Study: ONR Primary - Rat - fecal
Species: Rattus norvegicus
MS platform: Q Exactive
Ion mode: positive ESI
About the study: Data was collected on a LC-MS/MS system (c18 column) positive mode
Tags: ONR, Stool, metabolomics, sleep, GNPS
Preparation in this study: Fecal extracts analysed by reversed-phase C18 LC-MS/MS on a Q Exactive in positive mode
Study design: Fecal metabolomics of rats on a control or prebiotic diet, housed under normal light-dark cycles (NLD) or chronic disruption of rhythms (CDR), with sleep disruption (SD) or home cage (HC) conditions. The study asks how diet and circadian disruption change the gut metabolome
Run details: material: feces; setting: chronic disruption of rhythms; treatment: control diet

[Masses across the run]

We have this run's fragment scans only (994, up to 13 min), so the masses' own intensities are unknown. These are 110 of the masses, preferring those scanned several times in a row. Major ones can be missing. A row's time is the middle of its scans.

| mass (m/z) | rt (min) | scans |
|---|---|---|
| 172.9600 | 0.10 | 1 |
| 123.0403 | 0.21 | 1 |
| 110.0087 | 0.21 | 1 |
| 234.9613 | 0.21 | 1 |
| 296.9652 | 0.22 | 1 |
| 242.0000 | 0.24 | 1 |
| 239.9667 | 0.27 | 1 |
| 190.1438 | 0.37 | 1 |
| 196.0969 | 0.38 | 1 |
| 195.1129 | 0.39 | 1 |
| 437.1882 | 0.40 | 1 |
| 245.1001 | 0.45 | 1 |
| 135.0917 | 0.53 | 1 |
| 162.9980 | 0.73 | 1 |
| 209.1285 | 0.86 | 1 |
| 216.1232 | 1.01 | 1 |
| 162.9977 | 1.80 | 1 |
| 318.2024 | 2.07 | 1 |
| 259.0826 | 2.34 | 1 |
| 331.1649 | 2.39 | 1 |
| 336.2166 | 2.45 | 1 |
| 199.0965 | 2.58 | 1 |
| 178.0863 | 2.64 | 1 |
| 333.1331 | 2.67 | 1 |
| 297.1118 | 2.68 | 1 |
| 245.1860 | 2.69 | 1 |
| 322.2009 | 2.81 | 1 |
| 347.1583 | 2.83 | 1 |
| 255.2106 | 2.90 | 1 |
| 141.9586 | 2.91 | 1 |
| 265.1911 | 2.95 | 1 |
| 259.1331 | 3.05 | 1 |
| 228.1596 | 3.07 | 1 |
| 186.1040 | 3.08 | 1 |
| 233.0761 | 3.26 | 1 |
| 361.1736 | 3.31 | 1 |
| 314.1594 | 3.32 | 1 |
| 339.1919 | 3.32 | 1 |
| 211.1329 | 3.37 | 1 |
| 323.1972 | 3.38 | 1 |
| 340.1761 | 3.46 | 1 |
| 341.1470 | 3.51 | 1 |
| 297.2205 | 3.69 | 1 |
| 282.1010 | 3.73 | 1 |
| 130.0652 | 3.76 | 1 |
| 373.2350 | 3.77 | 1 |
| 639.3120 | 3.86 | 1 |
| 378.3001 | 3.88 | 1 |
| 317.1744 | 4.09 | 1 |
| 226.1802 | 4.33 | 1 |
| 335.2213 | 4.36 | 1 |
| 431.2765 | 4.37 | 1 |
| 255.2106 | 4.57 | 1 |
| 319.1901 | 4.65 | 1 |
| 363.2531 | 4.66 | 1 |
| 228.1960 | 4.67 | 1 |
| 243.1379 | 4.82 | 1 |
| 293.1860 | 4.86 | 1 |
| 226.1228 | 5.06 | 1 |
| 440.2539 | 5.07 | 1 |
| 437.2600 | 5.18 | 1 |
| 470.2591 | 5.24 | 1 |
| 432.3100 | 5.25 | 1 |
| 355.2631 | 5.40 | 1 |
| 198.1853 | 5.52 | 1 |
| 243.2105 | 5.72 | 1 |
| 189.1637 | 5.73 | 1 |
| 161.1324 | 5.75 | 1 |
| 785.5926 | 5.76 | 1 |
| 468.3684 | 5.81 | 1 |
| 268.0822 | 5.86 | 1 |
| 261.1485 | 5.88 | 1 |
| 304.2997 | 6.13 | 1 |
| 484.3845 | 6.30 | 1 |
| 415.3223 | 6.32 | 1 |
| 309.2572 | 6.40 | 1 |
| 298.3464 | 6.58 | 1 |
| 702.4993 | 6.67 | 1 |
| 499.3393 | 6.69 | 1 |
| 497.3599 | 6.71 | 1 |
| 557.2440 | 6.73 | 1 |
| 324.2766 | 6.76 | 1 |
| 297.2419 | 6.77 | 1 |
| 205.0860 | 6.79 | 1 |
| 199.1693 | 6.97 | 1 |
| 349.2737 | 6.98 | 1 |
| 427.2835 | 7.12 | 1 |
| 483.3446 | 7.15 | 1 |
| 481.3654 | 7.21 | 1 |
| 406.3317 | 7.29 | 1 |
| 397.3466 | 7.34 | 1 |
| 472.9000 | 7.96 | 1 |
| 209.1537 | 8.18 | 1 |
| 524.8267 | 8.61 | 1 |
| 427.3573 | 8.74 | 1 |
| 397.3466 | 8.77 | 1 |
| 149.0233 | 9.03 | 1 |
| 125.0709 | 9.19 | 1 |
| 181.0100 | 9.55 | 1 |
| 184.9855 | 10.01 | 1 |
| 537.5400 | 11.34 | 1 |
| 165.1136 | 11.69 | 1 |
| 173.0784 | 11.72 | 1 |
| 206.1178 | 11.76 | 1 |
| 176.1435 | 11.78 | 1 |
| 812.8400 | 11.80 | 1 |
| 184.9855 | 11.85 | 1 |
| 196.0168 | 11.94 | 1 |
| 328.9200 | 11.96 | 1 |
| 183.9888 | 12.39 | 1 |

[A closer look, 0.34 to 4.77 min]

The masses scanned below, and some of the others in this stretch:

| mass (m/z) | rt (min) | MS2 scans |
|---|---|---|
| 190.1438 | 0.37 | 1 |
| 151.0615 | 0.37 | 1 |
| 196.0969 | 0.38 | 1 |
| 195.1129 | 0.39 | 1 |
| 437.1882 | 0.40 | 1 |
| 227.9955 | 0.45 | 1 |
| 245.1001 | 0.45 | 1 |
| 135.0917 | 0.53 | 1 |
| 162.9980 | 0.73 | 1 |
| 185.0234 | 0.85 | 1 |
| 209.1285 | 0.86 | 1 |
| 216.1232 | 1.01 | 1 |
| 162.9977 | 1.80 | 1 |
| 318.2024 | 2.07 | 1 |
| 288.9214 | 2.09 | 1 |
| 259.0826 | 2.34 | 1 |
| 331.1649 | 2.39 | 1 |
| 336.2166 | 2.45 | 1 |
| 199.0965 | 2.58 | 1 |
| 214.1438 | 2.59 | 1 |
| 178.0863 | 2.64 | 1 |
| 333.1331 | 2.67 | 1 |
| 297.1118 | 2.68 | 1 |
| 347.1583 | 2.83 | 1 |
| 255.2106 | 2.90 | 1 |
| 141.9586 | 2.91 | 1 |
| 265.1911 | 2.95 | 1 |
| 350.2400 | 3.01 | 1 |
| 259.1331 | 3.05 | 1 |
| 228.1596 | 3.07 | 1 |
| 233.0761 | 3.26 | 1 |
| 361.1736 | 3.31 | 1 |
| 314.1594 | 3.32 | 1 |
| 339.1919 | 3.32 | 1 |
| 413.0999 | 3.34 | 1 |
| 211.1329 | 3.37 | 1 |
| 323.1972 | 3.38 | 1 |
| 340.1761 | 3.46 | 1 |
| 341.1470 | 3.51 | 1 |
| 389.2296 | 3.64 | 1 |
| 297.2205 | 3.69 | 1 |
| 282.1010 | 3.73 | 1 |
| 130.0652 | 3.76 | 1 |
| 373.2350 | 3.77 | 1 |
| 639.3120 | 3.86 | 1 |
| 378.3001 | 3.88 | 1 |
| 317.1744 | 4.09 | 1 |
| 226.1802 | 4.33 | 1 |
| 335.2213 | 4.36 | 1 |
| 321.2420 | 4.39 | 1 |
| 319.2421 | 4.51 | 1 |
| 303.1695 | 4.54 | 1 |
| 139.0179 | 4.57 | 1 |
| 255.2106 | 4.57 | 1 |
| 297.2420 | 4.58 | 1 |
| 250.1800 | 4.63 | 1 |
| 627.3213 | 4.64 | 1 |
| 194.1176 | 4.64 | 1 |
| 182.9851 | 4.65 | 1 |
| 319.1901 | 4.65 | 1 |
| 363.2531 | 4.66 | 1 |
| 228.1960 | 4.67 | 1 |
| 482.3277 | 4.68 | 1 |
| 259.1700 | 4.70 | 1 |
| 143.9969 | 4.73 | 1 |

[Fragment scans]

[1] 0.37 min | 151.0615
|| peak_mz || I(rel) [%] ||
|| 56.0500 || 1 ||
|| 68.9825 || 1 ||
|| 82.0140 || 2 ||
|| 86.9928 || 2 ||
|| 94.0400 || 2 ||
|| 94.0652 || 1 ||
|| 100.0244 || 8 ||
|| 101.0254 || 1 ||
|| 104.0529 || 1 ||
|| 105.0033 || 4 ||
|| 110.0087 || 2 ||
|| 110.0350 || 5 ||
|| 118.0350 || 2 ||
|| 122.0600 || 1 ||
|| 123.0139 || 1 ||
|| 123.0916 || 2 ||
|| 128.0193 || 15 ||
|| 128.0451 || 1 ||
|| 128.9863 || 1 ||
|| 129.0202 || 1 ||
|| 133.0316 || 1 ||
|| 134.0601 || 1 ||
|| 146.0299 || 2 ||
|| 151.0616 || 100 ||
Tentative composition C6H7N4O+. The call may need more than this one scan.

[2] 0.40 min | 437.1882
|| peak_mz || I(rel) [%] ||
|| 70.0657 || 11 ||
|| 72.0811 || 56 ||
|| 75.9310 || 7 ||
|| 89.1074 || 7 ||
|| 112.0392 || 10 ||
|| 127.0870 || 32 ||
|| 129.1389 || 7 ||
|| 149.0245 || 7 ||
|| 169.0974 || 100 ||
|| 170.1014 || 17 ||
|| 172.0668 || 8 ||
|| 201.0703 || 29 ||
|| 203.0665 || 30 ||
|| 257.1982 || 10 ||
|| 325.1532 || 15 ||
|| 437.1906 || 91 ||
Tentative composition C16H29N4O10+. Another ion of the same compound would help confirm this.
Assigned peaks:
- 70.0657 C4H8N+
- 72.0811 C4H10N+
- 89.1074 C4H13N2+
- 112.0392 C5H6NO2+
- 127.0870 C6H11N2O+
- 129.1389 C7H17N2+
- 149.0245 C8H5O3+
- 169.0974 C8H13N2O2+
- 203.0665 C7H11N2O5+
- 257.1982 C12H25N4O2+
- 437.1906 C16H29N4O10+ (precursor)

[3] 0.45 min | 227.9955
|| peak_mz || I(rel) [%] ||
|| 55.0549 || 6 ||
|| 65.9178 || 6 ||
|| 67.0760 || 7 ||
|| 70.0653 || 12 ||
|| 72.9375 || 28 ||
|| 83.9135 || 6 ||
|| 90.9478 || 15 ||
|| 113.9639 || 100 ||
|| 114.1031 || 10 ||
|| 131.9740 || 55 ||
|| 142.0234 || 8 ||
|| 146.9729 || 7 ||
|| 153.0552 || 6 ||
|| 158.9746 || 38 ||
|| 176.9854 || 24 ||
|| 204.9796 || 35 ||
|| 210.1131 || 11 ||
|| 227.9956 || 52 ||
Reads as inorganic or metal-containing ion.

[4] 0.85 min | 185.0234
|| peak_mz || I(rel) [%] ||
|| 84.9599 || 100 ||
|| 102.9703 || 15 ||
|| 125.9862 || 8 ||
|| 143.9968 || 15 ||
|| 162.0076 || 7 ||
Likely calcium adduct ion: CaC5H9N2O3+.

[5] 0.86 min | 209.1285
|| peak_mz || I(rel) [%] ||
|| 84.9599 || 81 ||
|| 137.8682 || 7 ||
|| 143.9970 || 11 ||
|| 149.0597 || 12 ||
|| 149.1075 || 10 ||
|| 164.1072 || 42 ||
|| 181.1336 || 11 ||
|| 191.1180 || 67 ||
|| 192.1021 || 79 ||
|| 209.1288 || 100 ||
Composition C11H17N2O2+; not identified further.
Assigned peaks:
- 149.0597 C9H9O2+ (C2H8N2 lost)
- 149.1075 C9H13N2+ (C2H4O2 lost)
- 164.1072 C10H14NO+ (CH3NO lost)
- 181.1336 C10H17N2O+ (CO lost)
- 191.1180 C11H15N2O+ (H2O lost)
- 192.1021 C11H14NO2+ (NH3 lost)
- 209.1288 C11H17N2O2+ (precursor)

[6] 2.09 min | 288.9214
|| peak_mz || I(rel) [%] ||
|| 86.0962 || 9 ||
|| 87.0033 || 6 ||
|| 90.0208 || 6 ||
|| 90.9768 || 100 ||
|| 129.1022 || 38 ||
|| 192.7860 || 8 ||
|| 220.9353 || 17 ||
Reads as inorganic or metal-containing ion.

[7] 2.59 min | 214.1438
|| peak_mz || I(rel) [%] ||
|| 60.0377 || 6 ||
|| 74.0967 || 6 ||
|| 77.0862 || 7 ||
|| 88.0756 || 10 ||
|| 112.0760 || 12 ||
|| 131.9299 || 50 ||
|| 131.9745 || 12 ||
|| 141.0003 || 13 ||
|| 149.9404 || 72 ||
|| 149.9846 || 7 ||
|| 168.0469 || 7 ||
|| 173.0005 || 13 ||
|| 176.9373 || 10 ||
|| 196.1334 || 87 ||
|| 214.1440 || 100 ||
Composition C11H20NO3+; not identified further. This scan alone may not settle the call.

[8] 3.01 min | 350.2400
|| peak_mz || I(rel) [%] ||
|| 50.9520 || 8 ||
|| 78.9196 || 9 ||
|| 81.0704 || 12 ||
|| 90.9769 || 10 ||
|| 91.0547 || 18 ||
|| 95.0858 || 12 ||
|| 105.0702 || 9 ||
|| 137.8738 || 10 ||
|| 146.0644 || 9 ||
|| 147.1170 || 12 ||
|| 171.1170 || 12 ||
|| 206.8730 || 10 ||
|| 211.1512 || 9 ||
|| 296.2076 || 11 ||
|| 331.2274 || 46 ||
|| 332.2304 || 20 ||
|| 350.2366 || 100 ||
Losses from the precursor: 3 H2O to 296.2076. By mass alone: 147.1170 C11H15+, 105.0702 C8H9+, 95.0858 C7H11+, 91.0547 C7H7+, 81.0704 C6H9+.

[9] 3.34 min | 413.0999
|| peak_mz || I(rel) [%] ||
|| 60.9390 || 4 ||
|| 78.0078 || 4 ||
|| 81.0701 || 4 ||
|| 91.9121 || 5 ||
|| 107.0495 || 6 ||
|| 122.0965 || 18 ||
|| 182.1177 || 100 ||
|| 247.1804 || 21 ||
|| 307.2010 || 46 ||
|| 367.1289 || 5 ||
By mass alone: 122.0965 C8H12N+, 107.0495 C7H7O+.

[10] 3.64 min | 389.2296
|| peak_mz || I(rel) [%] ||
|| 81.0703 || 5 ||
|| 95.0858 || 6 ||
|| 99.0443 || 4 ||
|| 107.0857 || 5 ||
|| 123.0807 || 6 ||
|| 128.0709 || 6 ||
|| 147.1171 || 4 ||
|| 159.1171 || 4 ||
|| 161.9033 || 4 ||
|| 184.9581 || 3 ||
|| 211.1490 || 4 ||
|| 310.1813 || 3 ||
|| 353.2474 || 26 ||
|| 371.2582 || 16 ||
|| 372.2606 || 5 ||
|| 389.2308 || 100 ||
Tentative composition C21H34NaO5+. This scan alone may not settle the call.

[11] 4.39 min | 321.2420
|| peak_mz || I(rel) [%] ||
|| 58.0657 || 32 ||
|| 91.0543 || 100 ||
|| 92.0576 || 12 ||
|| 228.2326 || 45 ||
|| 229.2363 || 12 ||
Ion C20H33O3+, likely [M+H]+ of C20H32O3; structure open.

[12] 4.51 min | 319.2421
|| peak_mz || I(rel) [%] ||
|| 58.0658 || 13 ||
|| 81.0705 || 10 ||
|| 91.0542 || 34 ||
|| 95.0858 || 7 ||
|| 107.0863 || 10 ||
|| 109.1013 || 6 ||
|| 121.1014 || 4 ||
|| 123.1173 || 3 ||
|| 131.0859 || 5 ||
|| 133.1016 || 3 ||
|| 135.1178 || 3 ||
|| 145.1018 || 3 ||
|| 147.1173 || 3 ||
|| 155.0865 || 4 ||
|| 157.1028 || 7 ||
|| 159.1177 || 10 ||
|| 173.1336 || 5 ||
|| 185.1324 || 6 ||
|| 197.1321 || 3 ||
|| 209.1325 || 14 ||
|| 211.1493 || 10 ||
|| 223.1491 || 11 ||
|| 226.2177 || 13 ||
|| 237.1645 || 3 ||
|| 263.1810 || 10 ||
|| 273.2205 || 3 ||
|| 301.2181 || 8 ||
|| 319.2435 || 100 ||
Composition C24H31+; not identified further. This scan alone may not settle the call.
Assigned peaks:
- 81.0705 C6H9+
- 91.0542 C7H7+
- 95.0858 C7H11+
- 107.0863 C8H11+
- 109.1013 C8H13+
- 121.1014 C9H13+
- 123.1173 C9H15+
- 131.0859 C10H11+
- 133.1016 C10H13+
- 135.1178 C10H15+
- 145.1018 C11H13+
- 147.1173 C11H15+
- 155.0865 C12H11+
- 159.1177 C12H15+
- 173.1336 C13H17+
- 185.1324 C14H17+
- 197.1321 C15H17+
- 209.1325 C16H17+
- 211.1493 C16H19+
- 223.1491 C17H19+ (C7H12 lost)
- 237.1645 C18H21+ (C6H10 lost)
- 319.2435 C24H31+ (precursor)

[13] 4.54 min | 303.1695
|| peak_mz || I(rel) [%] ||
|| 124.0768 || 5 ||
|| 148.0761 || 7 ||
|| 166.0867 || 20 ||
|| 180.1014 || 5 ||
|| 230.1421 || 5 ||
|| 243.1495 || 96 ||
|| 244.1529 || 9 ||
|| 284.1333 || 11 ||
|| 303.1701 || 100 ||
[M+H]+ of C17H22N2O3; a weak lead is CCC1=C(C)C(=O)NC1=Cc1[nH]c(C)c(CCC(=O)O)c1C or something close to it. Likely class: Tetrapyrroles and derivatives.
Chance of each structure for C17H22N2O3 [M+H]+:
- CCC1=C(C)C(=O)NC1=Cc1[nH]c(C)c(CCC(=O)O)c1C: 0.29
- CCC1=C(CC)C(=Cc2[nH]cc(CCC(=O)O)c2C)NC1=O: 0.05
- CCC1=C(C)C(=O)NC1=Cc1cc(C)c(CCCC(=O)O)[nH]1: 0.04
- none of these: 0.62
Assigned peaks:
- 124.0768 C7H10NO+
- 148.0761 C9H10NO+
- 166.0867 C9H12NO2+
- 180.1014 C10H14NO2+
- 243.1495 C15H19N2O+ (C2H4O2 lost)
- 303.1701 C17H23N2O3+ (precursor)

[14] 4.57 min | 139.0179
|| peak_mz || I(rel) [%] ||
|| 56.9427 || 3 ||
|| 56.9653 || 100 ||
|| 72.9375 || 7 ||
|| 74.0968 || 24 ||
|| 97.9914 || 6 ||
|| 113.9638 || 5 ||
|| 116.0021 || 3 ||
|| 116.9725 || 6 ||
Reads as inorganic or metal-containing ion.

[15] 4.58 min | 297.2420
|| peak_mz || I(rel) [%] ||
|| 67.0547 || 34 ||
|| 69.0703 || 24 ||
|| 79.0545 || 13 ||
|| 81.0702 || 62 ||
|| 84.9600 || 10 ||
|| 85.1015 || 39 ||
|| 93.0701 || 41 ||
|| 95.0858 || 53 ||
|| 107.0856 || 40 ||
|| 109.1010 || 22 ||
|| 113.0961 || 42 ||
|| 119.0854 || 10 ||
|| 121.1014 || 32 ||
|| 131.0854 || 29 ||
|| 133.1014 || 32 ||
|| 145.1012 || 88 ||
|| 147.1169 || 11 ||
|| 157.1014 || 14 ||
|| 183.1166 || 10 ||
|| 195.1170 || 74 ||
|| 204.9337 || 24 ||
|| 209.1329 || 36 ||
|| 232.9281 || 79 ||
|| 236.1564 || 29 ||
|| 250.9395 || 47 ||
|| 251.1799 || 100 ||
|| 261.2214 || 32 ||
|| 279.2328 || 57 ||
Composition C18H33O3+; not identified further.
Assigned peaks:
- 67.0547 C5H7+
- 69.0703 C5H9+
- 79.0545 C6H7+
- 81.0702 C6H9+
- 85.1015 C6H13+
- 93.0701 C7H9+
- 95.0858 C7H11+
- 107.0856 C8H11+
- 109.1010 C8H13+
- 113.0961 C7H13O+
- 119.0854 C9H11+
- 121.1014 C9H13+
- 131.0854 C10H11+
- 133.1014 C10H13+
- 145.1012 C11H13+
- 147.1169 C11H15+
- 157.1014 C12H13+
- 261.2214 C18H29O+ (2 H2O lost)
- 279.2328 C18H31O2+ (H2O lost)

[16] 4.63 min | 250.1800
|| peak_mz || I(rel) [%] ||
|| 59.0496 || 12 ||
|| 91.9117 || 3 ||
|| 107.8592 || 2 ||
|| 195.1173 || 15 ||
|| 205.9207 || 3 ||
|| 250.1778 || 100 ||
By mass alone: 59.0496 C3H7O+. Ranked ion formulas (unconfirmed): C15H24NO2+, score 0.11.

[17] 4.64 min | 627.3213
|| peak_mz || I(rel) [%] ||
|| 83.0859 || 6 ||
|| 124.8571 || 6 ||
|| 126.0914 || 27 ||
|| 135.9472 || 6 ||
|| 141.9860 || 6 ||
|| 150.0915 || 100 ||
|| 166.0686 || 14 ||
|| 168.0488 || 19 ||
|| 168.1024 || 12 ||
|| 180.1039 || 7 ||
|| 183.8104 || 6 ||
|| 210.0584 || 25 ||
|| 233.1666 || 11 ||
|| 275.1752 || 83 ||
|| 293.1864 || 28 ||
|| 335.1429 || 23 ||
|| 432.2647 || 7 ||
Ion C33H47N4O6S+, likely [M+H]+ of C33H46N4O6S; structure open.
Assigned peaks:
- 83.0859 C6H11+
- 126.0914 C7H12NO+
- 150.0915 C9H12NO+
- 166.0686 C9H12NS+
- 168.1024 C9H14NO2+
- 210.0584 C10H12NO2S+
- 275.1752 C16H23N2O2+
- 293.1864 C16H25N2O3+
- 432.2647 C27H34N3O2+

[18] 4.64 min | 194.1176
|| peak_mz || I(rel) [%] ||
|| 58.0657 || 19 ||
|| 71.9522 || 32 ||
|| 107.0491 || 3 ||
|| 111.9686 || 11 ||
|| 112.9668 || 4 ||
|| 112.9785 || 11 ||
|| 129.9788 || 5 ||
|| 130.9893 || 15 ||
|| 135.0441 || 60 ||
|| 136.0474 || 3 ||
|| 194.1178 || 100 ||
Ion C11H16NO2+, likely [M]+ of C11H16NO2; structure open.
Chance of each structure for C11H16NO2 [M]+:
- (4-carboxyphenyl)methyl-trimethylazanium, C[N+](C)(C)Cc1ccc(C(=O)O)cc1: 0.48
- (3-carboxyphenyl)methyl-trimethylazanium, C[N+](C)(C)Cc1cccc(C(=O)O)c1: 0.03
- none of these: 0.49
Assigned peaks:
- 58.0657 C3H8N+
- 107.0491 C7H7O+ (C4H9NO lost)
- 135.0441 C8H7O2+ (C3H9N lost)
- 194.1178 C11H16NO2+ (precursor)

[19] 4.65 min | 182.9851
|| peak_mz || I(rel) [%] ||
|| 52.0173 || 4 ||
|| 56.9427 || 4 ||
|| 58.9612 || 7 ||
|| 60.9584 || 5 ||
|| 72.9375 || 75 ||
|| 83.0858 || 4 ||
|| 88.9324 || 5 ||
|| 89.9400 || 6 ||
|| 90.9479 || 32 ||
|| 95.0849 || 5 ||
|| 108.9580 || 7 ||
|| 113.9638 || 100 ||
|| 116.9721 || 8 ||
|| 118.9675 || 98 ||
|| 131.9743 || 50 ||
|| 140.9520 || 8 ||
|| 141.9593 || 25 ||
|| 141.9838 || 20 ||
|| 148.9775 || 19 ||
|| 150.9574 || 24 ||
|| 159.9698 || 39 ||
Reads as inorganic or metal-containing ion.

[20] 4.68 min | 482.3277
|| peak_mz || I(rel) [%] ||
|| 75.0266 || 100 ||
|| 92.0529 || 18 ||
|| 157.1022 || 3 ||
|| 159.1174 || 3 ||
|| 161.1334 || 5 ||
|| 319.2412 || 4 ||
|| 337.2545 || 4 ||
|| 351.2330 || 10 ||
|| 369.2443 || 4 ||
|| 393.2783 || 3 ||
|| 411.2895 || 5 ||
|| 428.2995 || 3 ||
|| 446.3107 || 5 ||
Tentatively CSCCNC(=O)CCC(C)C1CCC2C3C(O)C(O)C4CC(O)CCC4(C)C3CCC12C (C27H47NO4S, [M+H]+). Likely class: Steroids and steroid derivatives.
Chance of each structure for C27H47NO4S [M+H]+:
- CSCCNC(=O)CCC(C)C1CCC2C3C(O)C(O)C4CC(O)CCC4(C)C3CCC12C: 0.54
- CSCCNC(=O)CCC(C)C1CCC2C3C(O)CC4CC(O)CCC4(C)C3CC(O)C12C: 0.17
- none of these: 0.29
Assigned peaks:
- 75.0266 C3H7S+
- 92.0529 C3H10NS+
- 161.1334 C12H17+
- 446.3107 C27H44NO2S+ (2 H2O lost)

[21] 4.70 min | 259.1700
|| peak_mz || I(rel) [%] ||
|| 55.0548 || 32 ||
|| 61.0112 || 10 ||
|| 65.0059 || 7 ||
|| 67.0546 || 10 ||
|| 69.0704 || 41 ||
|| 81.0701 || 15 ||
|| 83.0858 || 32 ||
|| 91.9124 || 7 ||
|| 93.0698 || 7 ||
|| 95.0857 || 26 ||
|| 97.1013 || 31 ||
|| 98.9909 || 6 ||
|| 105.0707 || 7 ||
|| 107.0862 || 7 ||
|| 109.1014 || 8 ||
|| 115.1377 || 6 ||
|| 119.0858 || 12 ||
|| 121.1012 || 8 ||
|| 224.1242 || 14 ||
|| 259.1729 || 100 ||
Ranked ion formulas (unconfirmed): C17H23O2+, score 0.56. Assuming C17H23O2+: peaks explained: 121.1012 C9H13+, 119.0858 C9H11+, 109.1014 C8H13+, 107.0862 C8H11+, 105.0707 C8H9+, 97.1013 C7H13+, 95.0857 C7H11+, 93.0698 C7H9+, 83.0858 C6H11+, 81.0701 C6H9+, 69.0704 C5H9+, 67.0546 C5H7+, 55.0548 C4H7+.

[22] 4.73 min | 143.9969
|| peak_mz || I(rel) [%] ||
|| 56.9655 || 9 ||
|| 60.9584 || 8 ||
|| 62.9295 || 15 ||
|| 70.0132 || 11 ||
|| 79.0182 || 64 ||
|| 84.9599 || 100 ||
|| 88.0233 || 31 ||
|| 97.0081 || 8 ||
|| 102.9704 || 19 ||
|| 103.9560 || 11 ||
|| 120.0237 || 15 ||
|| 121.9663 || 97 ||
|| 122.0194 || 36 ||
Reads as inorganic or metal-containing ion. This scan alone may not settle the call.

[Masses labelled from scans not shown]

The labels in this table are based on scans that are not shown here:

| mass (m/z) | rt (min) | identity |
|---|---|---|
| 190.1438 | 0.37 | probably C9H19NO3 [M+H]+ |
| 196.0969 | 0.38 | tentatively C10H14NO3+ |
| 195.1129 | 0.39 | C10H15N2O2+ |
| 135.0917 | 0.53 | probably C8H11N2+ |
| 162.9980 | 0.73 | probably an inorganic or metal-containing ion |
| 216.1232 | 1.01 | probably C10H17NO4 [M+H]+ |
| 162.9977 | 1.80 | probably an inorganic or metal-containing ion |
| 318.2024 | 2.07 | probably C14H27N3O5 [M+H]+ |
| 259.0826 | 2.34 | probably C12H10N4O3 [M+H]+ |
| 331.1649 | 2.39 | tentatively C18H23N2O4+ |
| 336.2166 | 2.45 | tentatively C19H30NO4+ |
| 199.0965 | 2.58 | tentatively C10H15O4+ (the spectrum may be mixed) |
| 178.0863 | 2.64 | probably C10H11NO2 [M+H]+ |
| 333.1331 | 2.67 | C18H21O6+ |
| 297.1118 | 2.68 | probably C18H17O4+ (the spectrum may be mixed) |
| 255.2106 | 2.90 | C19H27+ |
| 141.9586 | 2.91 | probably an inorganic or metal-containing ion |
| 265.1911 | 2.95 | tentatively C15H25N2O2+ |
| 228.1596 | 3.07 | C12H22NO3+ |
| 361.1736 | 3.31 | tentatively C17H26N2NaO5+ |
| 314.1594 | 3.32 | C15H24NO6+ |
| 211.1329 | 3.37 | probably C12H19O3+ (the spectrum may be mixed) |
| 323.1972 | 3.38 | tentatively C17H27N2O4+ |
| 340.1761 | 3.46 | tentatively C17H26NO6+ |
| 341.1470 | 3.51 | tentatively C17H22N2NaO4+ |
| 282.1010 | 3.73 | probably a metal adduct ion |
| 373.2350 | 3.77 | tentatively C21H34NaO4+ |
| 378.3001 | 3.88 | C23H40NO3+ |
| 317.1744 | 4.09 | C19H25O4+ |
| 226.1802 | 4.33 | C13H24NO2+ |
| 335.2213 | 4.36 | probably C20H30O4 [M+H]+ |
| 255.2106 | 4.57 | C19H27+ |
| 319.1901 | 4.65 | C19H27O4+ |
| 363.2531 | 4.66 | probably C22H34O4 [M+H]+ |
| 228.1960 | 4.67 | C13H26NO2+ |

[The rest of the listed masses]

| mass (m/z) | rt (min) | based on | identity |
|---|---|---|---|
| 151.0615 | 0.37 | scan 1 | tentatively C6H7N4O+ |
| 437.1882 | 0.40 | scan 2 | tentatively C16H29N4O10+ |
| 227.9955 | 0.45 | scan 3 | probably an inorganic or metal-containing ion |
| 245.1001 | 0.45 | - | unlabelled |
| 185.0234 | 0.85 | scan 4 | probably a calcium adduct ion |
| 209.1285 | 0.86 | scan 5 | C11H17N2O2+ |
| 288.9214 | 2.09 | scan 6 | probably an inorganic or metal-containing ion |
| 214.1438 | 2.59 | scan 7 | probably C11H20NO3+ |
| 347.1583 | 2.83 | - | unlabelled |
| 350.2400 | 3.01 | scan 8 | unlabelled |
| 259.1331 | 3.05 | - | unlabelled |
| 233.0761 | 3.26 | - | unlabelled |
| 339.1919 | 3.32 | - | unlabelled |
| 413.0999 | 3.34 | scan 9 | unlabelled |
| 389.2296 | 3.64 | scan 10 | tentatively C21H34NaO5+ |
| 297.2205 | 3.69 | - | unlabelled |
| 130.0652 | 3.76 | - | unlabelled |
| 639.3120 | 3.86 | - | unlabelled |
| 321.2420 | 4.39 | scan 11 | probably C20H32O3 [M+H]+ |
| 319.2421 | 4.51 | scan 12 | probably C24H31+ |
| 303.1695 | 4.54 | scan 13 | tentatively CCC1=C(C)C(=O)NC1=Cc1[nH]c(C)c(CCC(=O)O)c1C or an isomer, C17H22N2O3 [M+H]+ |
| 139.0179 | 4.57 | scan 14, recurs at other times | probably an inorganic or metal-containing ion (perhaps background, or a peak's tail) |
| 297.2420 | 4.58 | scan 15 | C18H33O3+ |
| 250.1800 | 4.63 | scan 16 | unlabelled |
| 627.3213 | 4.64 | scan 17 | probably C33H46N4O6S [M+H]+ |
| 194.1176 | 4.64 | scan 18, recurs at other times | probably C11H16NO2 [M]+ (perhaps background, or a peak's tail) |
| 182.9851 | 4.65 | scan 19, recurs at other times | probably an inorganic or metal-containing ion (perhaps background, or a peak's tail) |
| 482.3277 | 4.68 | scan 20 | tentatively CSCCNC(=O)CCC(C)C1CCC2C3C(O)C(O)C4CC(O)CCC4(C)C3CCC12C, C27H47NO4S [M+H]+ |
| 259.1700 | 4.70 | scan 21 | unlabelled |
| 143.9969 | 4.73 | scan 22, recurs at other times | probably an inorganic or metal-containing ion (perhaps background, or a peak's tail) |